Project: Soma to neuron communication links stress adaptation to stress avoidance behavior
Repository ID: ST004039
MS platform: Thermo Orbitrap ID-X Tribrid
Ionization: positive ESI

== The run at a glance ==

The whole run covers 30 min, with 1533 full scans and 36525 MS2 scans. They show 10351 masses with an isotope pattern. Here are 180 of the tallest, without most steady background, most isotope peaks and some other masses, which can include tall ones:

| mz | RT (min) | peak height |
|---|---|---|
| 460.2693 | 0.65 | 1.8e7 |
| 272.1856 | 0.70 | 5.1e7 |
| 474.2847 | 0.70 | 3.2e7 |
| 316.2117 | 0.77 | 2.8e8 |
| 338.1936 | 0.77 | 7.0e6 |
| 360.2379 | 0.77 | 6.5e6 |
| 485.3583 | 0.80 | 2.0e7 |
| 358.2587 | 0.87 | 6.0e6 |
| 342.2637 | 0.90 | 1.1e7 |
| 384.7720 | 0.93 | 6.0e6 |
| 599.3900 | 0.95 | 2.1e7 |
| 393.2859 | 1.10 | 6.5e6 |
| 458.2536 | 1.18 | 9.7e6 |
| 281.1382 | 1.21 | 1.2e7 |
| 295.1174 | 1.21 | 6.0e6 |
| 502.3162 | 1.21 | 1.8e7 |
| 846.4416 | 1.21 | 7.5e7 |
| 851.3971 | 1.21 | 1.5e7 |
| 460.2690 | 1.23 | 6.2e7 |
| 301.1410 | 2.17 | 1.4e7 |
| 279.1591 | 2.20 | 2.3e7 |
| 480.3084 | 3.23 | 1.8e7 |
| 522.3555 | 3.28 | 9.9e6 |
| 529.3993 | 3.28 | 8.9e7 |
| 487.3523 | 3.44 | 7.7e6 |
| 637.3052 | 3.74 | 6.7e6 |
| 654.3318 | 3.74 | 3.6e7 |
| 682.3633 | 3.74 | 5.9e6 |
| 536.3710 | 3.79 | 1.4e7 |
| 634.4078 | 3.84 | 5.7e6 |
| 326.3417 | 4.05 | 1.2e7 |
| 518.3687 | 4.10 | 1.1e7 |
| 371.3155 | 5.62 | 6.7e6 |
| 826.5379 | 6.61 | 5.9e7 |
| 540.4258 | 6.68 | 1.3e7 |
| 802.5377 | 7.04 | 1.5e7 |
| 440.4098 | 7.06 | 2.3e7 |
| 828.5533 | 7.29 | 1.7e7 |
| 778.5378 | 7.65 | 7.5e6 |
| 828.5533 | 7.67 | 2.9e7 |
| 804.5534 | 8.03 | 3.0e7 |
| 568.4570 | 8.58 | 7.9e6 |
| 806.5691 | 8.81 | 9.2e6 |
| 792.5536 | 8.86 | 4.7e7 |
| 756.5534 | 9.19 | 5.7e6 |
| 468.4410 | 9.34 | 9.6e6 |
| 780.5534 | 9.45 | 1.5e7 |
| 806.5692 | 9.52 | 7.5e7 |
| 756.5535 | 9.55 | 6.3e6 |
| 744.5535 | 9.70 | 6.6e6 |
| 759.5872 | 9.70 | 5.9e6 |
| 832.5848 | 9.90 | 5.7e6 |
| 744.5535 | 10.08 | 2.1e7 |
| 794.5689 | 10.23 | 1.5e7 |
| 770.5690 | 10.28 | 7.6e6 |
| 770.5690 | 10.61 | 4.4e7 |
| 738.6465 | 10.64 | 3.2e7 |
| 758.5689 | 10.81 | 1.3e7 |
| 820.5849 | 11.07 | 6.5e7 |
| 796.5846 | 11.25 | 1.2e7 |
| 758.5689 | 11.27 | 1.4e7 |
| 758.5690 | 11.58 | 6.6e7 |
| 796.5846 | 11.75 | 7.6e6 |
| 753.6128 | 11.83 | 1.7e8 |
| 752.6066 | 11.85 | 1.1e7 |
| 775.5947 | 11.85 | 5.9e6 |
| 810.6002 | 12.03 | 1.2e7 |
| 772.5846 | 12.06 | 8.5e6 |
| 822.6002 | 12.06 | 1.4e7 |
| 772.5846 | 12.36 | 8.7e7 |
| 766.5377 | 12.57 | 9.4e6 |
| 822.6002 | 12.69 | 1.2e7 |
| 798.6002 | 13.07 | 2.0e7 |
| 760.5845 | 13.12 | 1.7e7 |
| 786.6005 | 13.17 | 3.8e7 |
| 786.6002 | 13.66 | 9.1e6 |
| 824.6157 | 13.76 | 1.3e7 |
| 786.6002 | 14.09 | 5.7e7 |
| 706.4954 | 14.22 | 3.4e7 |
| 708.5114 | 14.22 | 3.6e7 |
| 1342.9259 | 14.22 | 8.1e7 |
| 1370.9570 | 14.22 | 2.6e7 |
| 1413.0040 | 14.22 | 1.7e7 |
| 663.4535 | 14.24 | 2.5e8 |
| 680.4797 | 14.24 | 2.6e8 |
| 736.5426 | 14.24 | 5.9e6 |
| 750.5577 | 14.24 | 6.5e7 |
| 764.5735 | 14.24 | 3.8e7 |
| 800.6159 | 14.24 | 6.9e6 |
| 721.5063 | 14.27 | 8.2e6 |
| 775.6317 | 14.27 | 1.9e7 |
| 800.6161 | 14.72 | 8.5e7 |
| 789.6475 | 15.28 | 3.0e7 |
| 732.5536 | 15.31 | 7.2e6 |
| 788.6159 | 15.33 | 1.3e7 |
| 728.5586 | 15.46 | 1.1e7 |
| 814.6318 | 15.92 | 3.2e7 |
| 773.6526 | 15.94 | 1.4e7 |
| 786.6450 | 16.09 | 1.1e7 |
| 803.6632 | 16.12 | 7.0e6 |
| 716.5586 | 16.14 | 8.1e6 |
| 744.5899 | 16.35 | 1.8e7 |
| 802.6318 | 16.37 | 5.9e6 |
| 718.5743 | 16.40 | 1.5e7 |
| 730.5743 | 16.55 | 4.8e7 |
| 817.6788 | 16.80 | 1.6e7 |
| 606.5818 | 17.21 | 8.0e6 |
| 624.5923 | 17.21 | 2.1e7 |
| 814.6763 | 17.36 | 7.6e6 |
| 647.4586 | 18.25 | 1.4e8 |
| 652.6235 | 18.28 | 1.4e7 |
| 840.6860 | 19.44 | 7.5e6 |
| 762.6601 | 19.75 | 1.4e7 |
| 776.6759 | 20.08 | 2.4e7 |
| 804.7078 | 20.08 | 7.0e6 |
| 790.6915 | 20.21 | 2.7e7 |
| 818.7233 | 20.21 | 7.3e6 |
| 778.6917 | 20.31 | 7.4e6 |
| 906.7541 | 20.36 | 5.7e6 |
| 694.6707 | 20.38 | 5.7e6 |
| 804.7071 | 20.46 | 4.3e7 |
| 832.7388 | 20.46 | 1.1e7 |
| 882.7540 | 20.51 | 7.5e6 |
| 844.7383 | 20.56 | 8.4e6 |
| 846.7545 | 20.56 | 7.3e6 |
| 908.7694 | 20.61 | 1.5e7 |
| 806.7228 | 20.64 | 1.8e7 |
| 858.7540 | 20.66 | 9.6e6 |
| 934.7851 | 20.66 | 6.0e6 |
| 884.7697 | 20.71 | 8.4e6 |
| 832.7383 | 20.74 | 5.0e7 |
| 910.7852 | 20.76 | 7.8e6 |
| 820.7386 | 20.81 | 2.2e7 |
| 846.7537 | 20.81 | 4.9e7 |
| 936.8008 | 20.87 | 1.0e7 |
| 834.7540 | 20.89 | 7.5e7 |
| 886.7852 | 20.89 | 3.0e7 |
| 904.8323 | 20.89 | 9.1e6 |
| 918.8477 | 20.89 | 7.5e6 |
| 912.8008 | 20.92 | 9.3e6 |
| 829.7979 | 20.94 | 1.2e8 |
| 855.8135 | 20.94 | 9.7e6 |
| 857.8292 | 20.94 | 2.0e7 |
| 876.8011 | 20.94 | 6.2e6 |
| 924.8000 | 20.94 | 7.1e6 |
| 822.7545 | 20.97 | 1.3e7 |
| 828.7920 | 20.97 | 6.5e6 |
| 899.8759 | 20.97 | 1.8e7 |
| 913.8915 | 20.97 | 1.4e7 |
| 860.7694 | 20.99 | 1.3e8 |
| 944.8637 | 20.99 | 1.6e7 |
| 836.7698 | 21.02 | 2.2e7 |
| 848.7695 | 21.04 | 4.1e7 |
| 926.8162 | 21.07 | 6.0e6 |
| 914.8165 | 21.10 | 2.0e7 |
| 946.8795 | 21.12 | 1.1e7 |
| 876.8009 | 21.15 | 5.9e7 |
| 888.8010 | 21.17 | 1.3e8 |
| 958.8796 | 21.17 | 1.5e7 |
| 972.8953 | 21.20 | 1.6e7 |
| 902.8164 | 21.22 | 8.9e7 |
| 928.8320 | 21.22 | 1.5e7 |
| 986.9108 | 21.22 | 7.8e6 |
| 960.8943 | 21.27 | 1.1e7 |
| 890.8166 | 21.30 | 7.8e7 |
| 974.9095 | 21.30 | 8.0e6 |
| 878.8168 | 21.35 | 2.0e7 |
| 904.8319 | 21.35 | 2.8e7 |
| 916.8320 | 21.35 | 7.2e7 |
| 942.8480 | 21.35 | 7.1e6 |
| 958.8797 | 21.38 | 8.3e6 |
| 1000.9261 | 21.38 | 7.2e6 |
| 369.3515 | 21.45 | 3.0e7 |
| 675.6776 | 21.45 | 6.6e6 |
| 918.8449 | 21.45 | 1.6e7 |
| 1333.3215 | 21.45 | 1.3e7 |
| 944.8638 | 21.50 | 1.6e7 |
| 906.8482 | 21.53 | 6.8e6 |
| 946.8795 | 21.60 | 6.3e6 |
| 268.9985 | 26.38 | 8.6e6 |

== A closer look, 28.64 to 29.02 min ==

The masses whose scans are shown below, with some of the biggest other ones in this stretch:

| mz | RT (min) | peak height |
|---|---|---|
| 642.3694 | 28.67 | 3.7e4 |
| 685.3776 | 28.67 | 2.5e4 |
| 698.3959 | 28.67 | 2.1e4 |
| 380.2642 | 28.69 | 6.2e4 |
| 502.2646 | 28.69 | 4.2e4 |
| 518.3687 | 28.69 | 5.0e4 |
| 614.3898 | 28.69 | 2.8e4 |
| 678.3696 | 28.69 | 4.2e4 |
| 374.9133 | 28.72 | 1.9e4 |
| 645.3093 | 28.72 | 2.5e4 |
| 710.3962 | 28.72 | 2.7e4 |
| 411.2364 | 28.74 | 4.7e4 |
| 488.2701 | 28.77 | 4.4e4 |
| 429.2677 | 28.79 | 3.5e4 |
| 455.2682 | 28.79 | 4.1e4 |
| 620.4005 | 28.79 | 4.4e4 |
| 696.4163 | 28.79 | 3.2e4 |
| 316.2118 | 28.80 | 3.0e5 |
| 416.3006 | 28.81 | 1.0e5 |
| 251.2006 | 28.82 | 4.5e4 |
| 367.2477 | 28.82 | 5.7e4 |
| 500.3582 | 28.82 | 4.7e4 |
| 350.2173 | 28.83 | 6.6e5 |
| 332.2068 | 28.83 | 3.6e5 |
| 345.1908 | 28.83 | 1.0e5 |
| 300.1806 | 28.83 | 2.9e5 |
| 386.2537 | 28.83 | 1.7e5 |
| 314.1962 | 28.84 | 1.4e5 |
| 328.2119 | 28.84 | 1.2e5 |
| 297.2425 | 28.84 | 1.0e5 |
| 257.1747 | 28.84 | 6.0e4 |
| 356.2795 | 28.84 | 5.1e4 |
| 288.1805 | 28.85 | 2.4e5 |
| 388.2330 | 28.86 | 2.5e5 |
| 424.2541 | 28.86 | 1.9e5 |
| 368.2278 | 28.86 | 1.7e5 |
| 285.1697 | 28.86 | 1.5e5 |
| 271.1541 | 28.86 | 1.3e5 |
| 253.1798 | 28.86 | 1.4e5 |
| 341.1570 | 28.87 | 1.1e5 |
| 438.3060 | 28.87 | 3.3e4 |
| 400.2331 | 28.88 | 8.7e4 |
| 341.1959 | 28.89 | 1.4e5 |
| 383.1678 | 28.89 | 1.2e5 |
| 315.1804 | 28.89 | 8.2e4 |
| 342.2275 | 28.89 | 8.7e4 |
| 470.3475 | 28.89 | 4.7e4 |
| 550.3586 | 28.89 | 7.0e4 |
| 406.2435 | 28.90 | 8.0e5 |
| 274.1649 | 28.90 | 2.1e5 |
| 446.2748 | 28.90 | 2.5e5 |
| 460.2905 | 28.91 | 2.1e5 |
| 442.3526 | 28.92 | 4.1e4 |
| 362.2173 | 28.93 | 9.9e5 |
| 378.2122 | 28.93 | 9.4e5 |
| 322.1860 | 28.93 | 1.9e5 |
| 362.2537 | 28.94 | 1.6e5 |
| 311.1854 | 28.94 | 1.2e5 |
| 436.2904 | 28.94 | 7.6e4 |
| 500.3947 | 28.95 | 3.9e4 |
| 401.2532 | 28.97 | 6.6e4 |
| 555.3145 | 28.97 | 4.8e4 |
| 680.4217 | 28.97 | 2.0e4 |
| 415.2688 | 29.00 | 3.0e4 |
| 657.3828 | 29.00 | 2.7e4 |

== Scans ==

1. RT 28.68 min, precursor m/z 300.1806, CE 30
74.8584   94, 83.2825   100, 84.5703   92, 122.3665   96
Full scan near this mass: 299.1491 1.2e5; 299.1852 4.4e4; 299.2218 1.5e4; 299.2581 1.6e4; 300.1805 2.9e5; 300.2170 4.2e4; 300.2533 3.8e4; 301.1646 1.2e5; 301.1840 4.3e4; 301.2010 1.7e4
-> Ion formula probably C15H26NO5+. A better scan would help confirm this. Some main peaks are unassigned, so the spectrum may be mixed.

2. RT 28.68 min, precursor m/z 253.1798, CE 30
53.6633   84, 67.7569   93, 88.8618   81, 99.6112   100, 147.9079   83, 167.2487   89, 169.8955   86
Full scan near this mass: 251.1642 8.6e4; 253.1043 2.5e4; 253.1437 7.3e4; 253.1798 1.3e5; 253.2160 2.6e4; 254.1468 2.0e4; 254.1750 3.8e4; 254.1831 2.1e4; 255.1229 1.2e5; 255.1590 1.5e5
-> The ion is C15H25O3+. A better scan would help confirm this. Some main peaks are unassigned, so the spectrum may be mixed.

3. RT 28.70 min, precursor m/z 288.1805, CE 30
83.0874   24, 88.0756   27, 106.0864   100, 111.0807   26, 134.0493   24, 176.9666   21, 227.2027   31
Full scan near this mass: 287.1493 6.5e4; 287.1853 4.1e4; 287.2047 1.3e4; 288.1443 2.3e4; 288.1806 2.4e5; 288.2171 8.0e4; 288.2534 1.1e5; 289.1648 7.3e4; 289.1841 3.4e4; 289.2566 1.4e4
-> The ion is C14H26NO5+. A better scan would help confirm this.
Fragment ions: m/z 88.0756 C4H10NO+ | m/z 106.0864 C4H12NO2+ | m/z 111.0807 C7H11O+

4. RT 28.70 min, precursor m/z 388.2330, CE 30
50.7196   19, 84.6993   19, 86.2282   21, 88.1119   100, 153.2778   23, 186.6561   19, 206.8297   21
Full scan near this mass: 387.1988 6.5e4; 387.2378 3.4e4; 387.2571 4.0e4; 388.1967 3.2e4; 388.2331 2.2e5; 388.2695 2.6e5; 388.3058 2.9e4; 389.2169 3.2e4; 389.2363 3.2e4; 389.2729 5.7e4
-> Ion formula probably C19H34NO7+. A better scan would help confirm this. Some main peaks are unassigned, so the spectrum may be mixed. The spectrum may be mixed.

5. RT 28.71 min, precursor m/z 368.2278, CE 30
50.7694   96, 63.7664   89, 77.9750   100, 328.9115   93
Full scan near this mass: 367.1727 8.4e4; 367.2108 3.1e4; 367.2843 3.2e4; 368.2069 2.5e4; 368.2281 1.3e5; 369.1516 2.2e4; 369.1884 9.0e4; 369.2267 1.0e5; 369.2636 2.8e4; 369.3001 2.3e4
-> Ion formula probably C16H34NO8+. Another ion of the same compound would help confirm this. Some main peaks are unassigned, so the spectrum may be mixed.

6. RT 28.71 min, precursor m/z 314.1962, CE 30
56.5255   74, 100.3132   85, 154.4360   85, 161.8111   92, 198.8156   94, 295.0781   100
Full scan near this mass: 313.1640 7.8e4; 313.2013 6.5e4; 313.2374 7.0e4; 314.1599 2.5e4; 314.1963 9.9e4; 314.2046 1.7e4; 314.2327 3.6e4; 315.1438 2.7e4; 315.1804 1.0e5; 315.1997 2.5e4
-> Ion formula probably C16H28NO5+. Another ion of the same compound would help confirm this. Some main peaks are unassigned, so the spectrum may be mixed. The spectrum may be mixed.

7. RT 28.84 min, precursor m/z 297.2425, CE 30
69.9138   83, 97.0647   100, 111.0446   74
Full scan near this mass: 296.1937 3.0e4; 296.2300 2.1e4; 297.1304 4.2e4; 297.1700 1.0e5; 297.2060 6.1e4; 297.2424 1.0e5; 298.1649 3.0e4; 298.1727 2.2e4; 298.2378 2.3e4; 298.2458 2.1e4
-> The ion is C18H33O3+.
Fragment ions: m/z 97.0647 C6H9O+ | m/z 111.0446 C6H7O2+

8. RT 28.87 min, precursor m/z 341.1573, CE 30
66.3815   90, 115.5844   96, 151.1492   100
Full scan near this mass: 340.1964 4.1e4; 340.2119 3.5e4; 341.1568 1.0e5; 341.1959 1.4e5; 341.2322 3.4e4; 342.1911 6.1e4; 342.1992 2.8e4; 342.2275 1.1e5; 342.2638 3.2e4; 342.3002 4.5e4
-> Ion formula probably C15H26NaO7+. Another ion of the same compound would help confirm this. Some main peaks are unassigned, so the spectrum may be mixed. The spectrum may be mixed.

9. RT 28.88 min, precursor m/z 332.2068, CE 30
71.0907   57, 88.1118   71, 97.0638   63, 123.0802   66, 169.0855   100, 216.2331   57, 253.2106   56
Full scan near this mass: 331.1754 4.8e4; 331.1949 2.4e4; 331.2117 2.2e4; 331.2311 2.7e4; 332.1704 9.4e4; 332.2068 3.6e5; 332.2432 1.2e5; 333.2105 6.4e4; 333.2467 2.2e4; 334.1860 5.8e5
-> Ion formula probably C16H30NO6+. A better scan would help confirm this.
Fragment ions: m/z 88.1118 C5H14N+ | m/z 97.0638 C6H9O+ | m/z 123.0802 C8H11O+ | m/z 169.0855 C9H13O3+

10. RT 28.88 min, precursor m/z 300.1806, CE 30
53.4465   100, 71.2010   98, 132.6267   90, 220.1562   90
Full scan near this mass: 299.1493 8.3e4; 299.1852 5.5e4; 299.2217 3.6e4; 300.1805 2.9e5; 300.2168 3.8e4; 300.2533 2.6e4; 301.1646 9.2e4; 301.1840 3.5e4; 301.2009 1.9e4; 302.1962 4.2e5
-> The ion is C15H26NO5+. A better scan would help confirm this. Some main peaks are unassigned, so the spectrum may be mixed.

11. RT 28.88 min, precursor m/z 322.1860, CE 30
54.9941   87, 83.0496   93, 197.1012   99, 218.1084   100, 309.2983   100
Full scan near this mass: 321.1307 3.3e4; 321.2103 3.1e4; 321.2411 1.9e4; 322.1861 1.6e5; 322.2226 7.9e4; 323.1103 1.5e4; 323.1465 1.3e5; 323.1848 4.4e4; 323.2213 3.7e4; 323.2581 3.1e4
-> Ion formula probably C14H28NO7+. A better scan would help confirm this. Some main peaks are unassigned, so the spectrum may be mixed.

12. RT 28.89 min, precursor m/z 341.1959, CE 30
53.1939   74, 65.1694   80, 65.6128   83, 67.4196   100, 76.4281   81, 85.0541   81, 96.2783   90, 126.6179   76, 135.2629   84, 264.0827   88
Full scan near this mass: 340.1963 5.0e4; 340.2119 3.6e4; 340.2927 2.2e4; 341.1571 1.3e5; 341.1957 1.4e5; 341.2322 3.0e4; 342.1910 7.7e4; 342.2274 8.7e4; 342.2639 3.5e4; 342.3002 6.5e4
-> Ion formula probably C18H29O6+. A better scan would help confirm this. Some main peaks are unassigned, so the spectrum may be mixed. The spectrum may be mixed.

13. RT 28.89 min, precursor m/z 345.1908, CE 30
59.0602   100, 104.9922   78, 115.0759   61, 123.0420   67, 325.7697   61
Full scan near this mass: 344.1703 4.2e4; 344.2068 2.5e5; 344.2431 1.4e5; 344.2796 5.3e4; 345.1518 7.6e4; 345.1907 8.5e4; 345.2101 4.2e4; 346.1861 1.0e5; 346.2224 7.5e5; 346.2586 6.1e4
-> Ion formula probably C17H29O7+. Another ion of the same compound would help confirm this. Some main peaks are unassigned, so the spectrum may be mixed. The spectrum may be mixed.

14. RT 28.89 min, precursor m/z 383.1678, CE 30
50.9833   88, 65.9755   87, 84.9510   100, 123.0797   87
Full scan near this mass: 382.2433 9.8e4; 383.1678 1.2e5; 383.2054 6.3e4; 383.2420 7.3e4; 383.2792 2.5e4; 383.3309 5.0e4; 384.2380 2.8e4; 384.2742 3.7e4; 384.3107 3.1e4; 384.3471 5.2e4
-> Ion formula probably C17H28NaO8+. Another ion of the same compound would help confirm this. The spectrum may be mixed.

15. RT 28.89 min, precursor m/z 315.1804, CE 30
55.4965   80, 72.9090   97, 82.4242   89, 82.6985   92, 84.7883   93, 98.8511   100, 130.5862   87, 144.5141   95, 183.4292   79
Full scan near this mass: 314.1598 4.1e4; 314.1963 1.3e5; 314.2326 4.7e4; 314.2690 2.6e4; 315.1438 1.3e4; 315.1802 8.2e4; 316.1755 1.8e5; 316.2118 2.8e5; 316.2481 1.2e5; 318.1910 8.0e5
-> Ion formula probably C16H27O6+. Another ion of the same compound would help confirm this. Some main peaks are unassigned, so the spectrum may be mixed.

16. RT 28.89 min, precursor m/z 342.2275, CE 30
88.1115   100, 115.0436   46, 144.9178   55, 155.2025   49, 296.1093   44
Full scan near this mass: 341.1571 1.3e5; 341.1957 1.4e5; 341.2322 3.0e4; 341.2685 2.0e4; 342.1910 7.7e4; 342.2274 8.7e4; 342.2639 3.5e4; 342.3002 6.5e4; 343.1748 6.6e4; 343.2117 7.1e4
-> Ion formula probably C18H32NO5+. Some main peaks are unassigned, so the spectrum may be mixed. The spectrum may be mixed.

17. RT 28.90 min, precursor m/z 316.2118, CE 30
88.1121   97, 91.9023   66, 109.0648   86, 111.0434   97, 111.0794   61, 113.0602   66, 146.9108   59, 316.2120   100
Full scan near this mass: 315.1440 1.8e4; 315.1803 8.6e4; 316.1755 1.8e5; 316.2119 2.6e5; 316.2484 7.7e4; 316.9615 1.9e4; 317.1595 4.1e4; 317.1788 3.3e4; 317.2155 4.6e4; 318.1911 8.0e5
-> The ion is C16H30NO5+.
Fragment ions: m/z 88.1121 C5H14N+ | m/z 109.0648 C7H9O+ | m/z 111.0434 C6H7O2+ | m/z 111.0794 C7H11O+ | m/z 113.0602 C6H9O2+ | m/z 316.2120 C16H30NO5+ (precursor)

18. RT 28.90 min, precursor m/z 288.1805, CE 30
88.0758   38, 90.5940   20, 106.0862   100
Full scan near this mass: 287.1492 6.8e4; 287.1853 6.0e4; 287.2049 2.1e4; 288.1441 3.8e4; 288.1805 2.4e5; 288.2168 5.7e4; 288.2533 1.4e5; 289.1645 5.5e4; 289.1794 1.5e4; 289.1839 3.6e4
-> The ion is C14H26NO5+. The spectrum may be mixed.
Fragment ions: m/z 88.0758 C4H10NO+ | m/z 106.0862 C4H12NO2+

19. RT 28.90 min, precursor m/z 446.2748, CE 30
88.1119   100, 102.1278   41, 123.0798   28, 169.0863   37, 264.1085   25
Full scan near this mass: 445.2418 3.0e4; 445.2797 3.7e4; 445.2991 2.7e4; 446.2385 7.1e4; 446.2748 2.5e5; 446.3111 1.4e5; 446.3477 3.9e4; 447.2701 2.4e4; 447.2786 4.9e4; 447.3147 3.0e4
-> The ion is C22H40NO8+.
Fragment ions: m/z 88.1119 C5H14N+ | m/z 102.1278 C6H16N+ | m/z 123.0798 C8H11O+ | m/z 169.0863 C9H13O3+

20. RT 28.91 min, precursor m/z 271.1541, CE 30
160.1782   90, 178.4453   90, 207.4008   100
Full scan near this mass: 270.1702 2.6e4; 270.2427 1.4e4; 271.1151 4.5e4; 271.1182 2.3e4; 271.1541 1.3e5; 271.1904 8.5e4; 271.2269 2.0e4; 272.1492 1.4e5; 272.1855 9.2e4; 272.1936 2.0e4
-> The ion is C14H23O5+. Another ion of the same compound would help confirm this. Some main peaks are unassigned, so the spectrum may be mixed. The spectrum may be mixed.

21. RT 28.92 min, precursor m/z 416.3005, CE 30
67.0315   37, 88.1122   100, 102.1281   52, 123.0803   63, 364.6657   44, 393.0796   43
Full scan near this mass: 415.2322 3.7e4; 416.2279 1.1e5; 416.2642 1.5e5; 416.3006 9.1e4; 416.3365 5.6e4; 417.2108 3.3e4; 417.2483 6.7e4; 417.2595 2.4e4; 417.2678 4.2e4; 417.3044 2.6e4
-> Ion formula probably C22H42NO6+. A better scan would help confirm this. The spectrum may be mixed.
Fragment ions: m/z 88.1122 C5H14N+ | m/z 102.1281 C6H16N+ | m/z 123.0803 C8H11O+

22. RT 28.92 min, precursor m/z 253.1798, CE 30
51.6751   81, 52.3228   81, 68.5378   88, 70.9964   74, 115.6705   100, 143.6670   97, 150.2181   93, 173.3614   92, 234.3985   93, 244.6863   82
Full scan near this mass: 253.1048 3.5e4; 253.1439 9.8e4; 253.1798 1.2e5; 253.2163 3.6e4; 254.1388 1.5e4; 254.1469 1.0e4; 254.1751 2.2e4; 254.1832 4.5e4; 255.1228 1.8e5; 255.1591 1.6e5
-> Ion formula probably C15H25O3+. A better scan would help confirm this. Some main peaks are unassigned, so the spectrum may be mixed. The spectrum may be mixed.

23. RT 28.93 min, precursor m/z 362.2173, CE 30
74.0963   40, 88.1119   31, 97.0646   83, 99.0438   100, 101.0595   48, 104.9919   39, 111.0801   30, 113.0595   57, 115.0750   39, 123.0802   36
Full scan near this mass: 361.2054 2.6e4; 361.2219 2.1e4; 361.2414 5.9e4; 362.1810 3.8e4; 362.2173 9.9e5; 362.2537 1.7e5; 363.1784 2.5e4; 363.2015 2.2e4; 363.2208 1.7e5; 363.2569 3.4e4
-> The ion is C17H32NO7+.
Fragment ions: m/z 97.0646 C6H9O+ | m/z 99.0438 C5H7O2+ | m/z 101.0595 C5H9O2+ | m/z 111.0801 C7H11O+ | m/z 113.0595 C6H9O2+ | m/z 115.0750 C6H11O2+ | m/z 123.0802 C8H11O+

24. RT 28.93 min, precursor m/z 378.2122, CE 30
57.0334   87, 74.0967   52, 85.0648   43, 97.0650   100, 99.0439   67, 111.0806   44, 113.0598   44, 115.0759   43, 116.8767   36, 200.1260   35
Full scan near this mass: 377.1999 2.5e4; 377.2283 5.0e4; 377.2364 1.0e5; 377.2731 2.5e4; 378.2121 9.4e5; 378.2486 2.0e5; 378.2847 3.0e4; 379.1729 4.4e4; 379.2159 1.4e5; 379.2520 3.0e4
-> The ion is C17H32NO8+.
Fragment ions: m/z 57.0334 C3H5O+ | m/z 85.0648 C5H9O+ | m/z 97.0650 C6H9O+ | m/z 99.0439 C5H7O2+ | m/z 111.0806 C7H11O+ | m/z 113.0598 C6H9O2+ | m/z 115.0759 C6H11O2+

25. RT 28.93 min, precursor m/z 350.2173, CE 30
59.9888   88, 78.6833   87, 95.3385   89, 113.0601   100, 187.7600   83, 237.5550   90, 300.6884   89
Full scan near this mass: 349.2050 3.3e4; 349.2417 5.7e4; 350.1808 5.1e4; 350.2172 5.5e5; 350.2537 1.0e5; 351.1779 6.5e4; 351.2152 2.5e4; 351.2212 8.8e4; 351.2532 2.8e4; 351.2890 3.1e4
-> Ion formula probably C16H32NO7+. Some main peaks are unassigned, so the spectrum may be mixed.

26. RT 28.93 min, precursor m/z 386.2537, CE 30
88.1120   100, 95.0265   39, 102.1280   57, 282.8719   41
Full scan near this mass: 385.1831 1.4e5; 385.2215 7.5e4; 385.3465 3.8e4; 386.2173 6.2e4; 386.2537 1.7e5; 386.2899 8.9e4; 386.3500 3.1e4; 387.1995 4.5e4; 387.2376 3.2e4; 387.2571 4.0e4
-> Ion formula probably C20H36NO6+. A better scan would help confirm this. The spectrum may be mixed.
Fragment ions: m/z 88.1120 C5H14N+ | m/z 102.1280 C6H16N+

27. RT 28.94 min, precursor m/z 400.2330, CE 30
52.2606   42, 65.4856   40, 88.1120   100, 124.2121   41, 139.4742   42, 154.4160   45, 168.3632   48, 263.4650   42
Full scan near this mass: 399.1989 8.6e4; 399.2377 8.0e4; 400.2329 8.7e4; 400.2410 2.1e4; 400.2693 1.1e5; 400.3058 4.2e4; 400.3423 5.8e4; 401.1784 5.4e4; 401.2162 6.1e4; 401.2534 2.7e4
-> Ion formula probably C20H34NO7+. A better scan would help confirm this. Some main peaks are unassigned, so the spectrum may be mixed. The spectrum may be mixed.

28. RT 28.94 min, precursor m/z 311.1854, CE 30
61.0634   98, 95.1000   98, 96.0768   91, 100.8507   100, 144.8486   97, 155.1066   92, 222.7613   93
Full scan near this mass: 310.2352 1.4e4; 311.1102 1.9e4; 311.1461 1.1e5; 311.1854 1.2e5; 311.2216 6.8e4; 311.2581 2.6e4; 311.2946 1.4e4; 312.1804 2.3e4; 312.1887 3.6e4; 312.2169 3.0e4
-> Ion formula probably C17H27O5+. Another ion of the same compound would help confirm this. The spectrum may be mixed.

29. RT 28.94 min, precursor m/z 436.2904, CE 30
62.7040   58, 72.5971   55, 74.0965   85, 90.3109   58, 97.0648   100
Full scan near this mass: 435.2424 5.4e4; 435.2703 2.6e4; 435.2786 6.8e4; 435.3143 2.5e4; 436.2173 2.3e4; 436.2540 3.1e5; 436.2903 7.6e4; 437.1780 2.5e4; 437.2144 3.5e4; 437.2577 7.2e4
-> Ion formula probably C21H42NO8+. Another ion of the same compound would help confirm this. The spectrum may be mixed.
Fragment ions: m/z 74.0965 C4H12N+ | m/z 97.0648 C6H9O+

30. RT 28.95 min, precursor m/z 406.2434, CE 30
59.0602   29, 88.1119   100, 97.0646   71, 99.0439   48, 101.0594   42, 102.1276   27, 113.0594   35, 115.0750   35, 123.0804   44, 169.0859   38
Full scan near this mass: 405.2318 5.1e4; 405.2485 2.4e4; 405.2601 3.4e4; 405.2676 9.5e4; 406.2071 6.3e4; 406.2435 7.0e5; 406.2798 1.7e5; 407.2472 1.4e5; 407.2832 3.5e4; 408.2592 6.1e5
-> Ion formula probably C19H36NO8+.
Fragment ions: m/z 97.0646 C6H9O+ | m/z 99.0439 C5H7O2+ | m/z 101.0594 C5H9O2+ | m/z 113.0594 C6H9O2+ | m/z 115.0750 C6H11O2+ | m/z 123.0804 C8H11O+ | m/z 169.0859 C9H13O3+

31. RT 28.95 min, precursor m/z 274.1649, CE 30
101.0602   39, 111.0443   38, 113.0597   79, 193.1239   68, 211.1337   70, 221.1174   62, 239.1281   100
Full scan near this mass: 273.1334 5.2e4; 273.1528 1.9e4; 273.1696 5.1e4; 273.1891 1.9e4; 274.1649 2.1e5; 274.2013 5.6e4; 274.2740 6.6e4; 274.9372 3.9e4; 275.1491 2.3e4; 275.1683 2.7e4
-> C13H24NO5+; most likely C13H20O5 as [M+NH4]+. No structure assigned.
Fragment ions: m/z 101.0602 C5H9O2+ | m/z 111.0443 C6H7O2+ | m/z 113.0597 C6H9O2+ | m/z 221.1174 C13H17O3+ (loss of 2 H2O + NH3) | m/z 239.1281 C13H19O4+ (loss of H2O + NH3)
Ranked candidates for C13H20O5 [M+NH4]+: CC1CC(C)(C2OC(=O)C(C)C(O)C2C)OC1=O, p=0.19 | CC(=O)C1(C)CC2(O)CC(C)(C(C)=O)OC2(C)O1, p=0.08 | something else, p=0.73

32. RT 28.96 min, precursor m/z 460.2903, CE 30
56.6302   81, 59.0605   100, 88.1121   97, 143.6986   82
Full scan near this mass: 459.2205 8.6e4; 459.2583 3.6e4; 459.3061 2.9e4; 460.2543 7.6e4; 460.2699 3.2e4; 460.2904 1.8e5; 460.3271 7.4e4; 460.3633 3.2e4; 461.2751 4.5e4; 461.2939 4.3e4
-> Ion formula probably C23H42NO8+. A better scan would help confirm this. Some main peaks are unassigned, so the spectrum may be mixed. The spectrum may be mixed.

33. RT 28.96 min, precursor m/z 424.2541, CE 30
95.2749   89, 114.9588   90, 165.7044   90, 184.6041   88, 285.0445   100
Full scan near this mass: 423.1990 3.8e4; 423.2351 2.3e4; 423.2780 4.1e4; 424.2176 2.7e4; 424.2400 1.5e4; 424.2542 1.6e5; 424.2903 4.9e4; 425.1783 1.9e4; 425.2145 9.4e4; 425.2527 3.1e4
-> Ion formula probably C19H38NO9+. Another ion of the same compound would help confirm this. Some main peaks are unassigned, so the spectrum may be mixed.

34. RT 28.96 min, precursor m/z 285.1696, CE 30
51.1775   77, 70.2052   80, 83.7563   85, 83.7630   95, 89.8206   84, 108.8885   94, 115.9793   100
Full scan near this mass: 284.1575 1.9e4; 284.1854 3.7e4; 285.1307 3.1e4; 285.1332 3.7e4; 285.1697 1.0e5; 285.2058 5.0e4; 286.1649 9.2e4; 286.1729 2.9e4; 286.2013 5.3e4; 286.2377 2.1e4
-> Ion formula probably C15H25O5+. A better scan would help confirm this. Some main peaks are unassigned, so the spectrum may be mixed. The spectrum may be mixed.

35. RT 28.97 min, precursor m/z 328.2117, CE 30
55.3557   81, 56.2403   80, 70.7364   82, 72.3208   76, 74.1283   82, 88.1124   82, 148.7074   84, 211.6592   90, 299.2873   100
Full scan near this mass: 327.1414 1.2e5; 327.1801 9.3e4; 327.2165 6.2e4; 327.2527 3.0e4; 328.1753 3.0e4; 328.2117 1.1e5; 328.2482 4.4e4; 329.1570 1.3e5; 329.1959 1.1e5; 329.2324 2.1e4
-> Ion formula probably C17H30NO5+. A better scan would help confirm this. Some main peaks are unassigned, so the spectrum may be mixed. The spectrum may be mixed.

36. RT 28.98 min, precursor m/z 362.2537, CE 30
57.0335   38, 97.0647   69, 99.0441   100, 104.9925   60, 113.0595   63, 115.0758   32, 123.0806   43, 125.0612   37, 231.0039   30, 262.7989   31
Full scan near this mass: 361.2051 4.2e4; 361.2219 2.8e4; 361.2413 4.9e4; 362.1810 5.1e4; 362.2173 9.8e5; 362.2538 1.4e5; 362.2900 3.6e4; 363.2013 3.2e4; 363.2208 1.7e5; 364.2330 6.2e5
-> The ion is C18H36NO6+.
Fragment ions: m/z 57.0335 C3H5O+ | m/z 97.0647 C6H9O+ | m/z 99.0441 C5H7O2+ | m/z 113.0595 C6H9O2+ | m/z 115.0758 C6H11O2+ | m/z 123.0806 C8H11O+

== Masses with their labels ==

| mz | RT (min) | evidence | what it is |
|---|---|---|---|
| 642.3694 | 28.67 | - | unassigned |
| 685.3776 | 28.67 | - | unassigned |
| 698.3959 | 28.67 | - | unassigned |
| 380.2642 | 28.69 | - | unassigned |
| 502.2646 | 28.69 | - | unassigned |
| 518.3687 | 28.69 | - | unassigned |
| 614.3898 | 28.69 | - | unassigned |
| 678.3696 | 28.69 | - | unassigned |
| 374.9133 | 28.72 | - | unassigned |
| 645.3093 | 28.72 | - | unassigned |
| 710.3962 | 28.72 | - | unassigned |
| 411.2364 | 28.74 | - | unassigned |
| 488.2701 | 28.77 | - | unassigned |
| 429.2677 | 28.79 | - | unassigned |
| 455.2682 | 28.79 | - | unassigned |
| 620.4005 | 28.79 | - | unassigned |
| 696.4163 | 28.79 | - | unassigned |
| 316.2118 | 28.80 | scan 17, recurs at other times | C16H30NO5+ (perhaps background, or a peak's tail) |
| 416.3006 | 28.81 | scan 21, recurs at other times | tentatively C22H42NO6+ (the spectrum may be mixed) (perhaps background, or a peak's tail) |
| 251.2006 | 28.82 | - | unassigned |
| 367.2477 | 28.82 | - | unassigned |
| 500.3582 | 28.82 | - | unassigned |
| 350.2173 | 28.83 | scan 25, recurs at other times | tentatively C16H32NO7+ (the spectrum may be mixed) (perhaps background, or a peak's tail) |
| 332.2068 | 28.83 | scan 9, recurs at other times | tentatively C16H30NO6+ (perhaps background, or a peak's tail) |
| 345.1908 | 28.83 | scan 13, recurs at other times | tentatively C17H29O7+ (the spectrum may be mixed) (perhaps background, or a peak's tail) |
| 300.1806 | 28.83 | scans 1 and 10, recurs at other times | tentatively C15H26NO5+ (the spectrum may be mixed) (perhaps background, or a peak's tail) |
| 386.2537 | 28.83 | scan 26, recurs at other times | tentatively C20H36NO6+ (the spectrum may be mixed) (perhaps background, or a peak's tail) |
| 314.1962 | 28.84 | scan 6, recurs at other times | tentatively C16H28NO5+ (the spectrum may be mixed) (perhaps background, or a peak's tail) |
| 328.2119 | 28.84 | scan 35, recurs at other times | tentatively C17H30NO5+ (the spectrum may be mixed) (perhaps background, or a peak's tail) |
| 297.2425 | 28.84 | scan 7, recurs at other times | C18H33O3+ (perhaps background, or a peak's tail) |
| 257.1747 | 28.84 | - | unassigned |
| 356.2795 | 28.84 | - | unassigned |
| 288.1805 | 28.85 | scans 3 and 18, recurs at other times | probably C14H26NO5+ (perhaps background, or a peak's tail) |
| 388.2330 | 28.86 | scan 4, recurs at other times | tentatively C19H34NO7+ (the spectrum may be mixed) (perhaps background, or a peak's tail) |
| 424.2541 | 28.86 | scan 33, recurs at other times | tentatively C19H38NO9+ (the spectrum may be mixed) (perhaps background, or a peak's tail) |
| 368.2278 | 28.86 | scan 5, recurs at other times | tentatively C16H34NO8+ (the spectrum may be mixed) (perhaps background, or a peak's tail) |
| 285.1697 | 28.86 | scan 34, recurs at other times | tentatively C15H25O5+ (the spectrum may be mixed) (perhaps background, or a peak's tail) |
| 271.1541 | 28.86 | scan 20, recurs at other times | probably C14H23O5+ (the spectrum may be mixed) (perhaps background, or a peak's tail) |
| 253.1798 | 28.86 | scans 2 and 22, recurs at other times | probably C15H25O3+ (the spectrum may be mixed) (perhaps background, or a peak's tail) |
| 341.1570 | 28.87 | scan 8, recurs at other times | tentatively C15H26NaO7+ (the spectrum may be mixed) (perhaps background, or a peak's tail) |
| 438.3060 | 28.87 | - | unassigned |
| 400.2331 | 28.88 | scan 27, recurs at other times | tentatively C20H34NO7+ (the spectrum may be mixed) (perhaps background, or a peak's tail) |
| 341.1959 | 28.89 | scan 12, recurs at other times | tentatively C18H29O6+ (the spectrum may be mixed) (perhaps background, or a peak's tail) |
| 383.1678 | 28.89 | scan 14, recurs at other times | tentatively C17H28NaO8+ (the spectrum may be mixed) (perhaps background, or a peak's tail) |
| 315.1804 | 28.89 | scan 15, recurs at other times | tentatively C16H27O6+ (the spectrum may be mixed) (perhaps background, or a peak's tail) |
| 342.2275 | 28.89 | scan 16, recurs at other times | tentatively C18H32NO5+ (the spectrum may be mixed) (perhaps background, or a peak's tail) |
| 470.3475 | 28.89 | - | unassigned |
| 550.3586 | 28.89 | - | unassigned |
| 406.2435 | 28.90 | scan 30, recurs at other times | tentatively C19H36NO8+ (perhaps background, or a peak's tail) |
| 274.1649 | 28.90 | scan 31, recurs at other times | probably C13H20O5 [M+NH4]+ (perhaps background, or a peak's tail) |
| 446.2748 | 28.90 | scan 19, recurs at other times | C22H40NO8+ (perhaps background, or a peak's tail) |
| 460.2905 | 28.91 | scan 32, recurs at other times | tentatively C23H42NO8+ (the spectrum may be mixed) (perhaps background, or a peak's tail) |
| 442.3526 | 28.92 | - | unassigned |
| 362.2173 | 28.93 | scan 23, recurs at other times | C17H32NO7+ (perhaps background, or a peak's tail) |
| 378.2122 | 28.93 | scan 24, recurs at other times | C17H32NO8+ (perhaps background, or a peak's tail) |
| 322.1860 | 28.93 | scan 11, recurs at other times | tentatively C14H28NO7+ (the spectrum may be mixed) (perhaps background, or a peak's tail) |
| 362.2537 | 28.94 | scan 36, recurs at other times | C18H36NO6+ (perhaps background, or a peak's tail) |
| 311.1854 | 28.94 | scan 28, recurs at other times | tentatively C17H27O5+ (the spectrum may be mixed) (perhaps background, or a peak's tail) |
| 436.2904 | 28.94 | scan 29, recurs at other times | tentatively C21H42NO8+ (the spectrum may be mixed) (perhaps background, or a peak's tail) |
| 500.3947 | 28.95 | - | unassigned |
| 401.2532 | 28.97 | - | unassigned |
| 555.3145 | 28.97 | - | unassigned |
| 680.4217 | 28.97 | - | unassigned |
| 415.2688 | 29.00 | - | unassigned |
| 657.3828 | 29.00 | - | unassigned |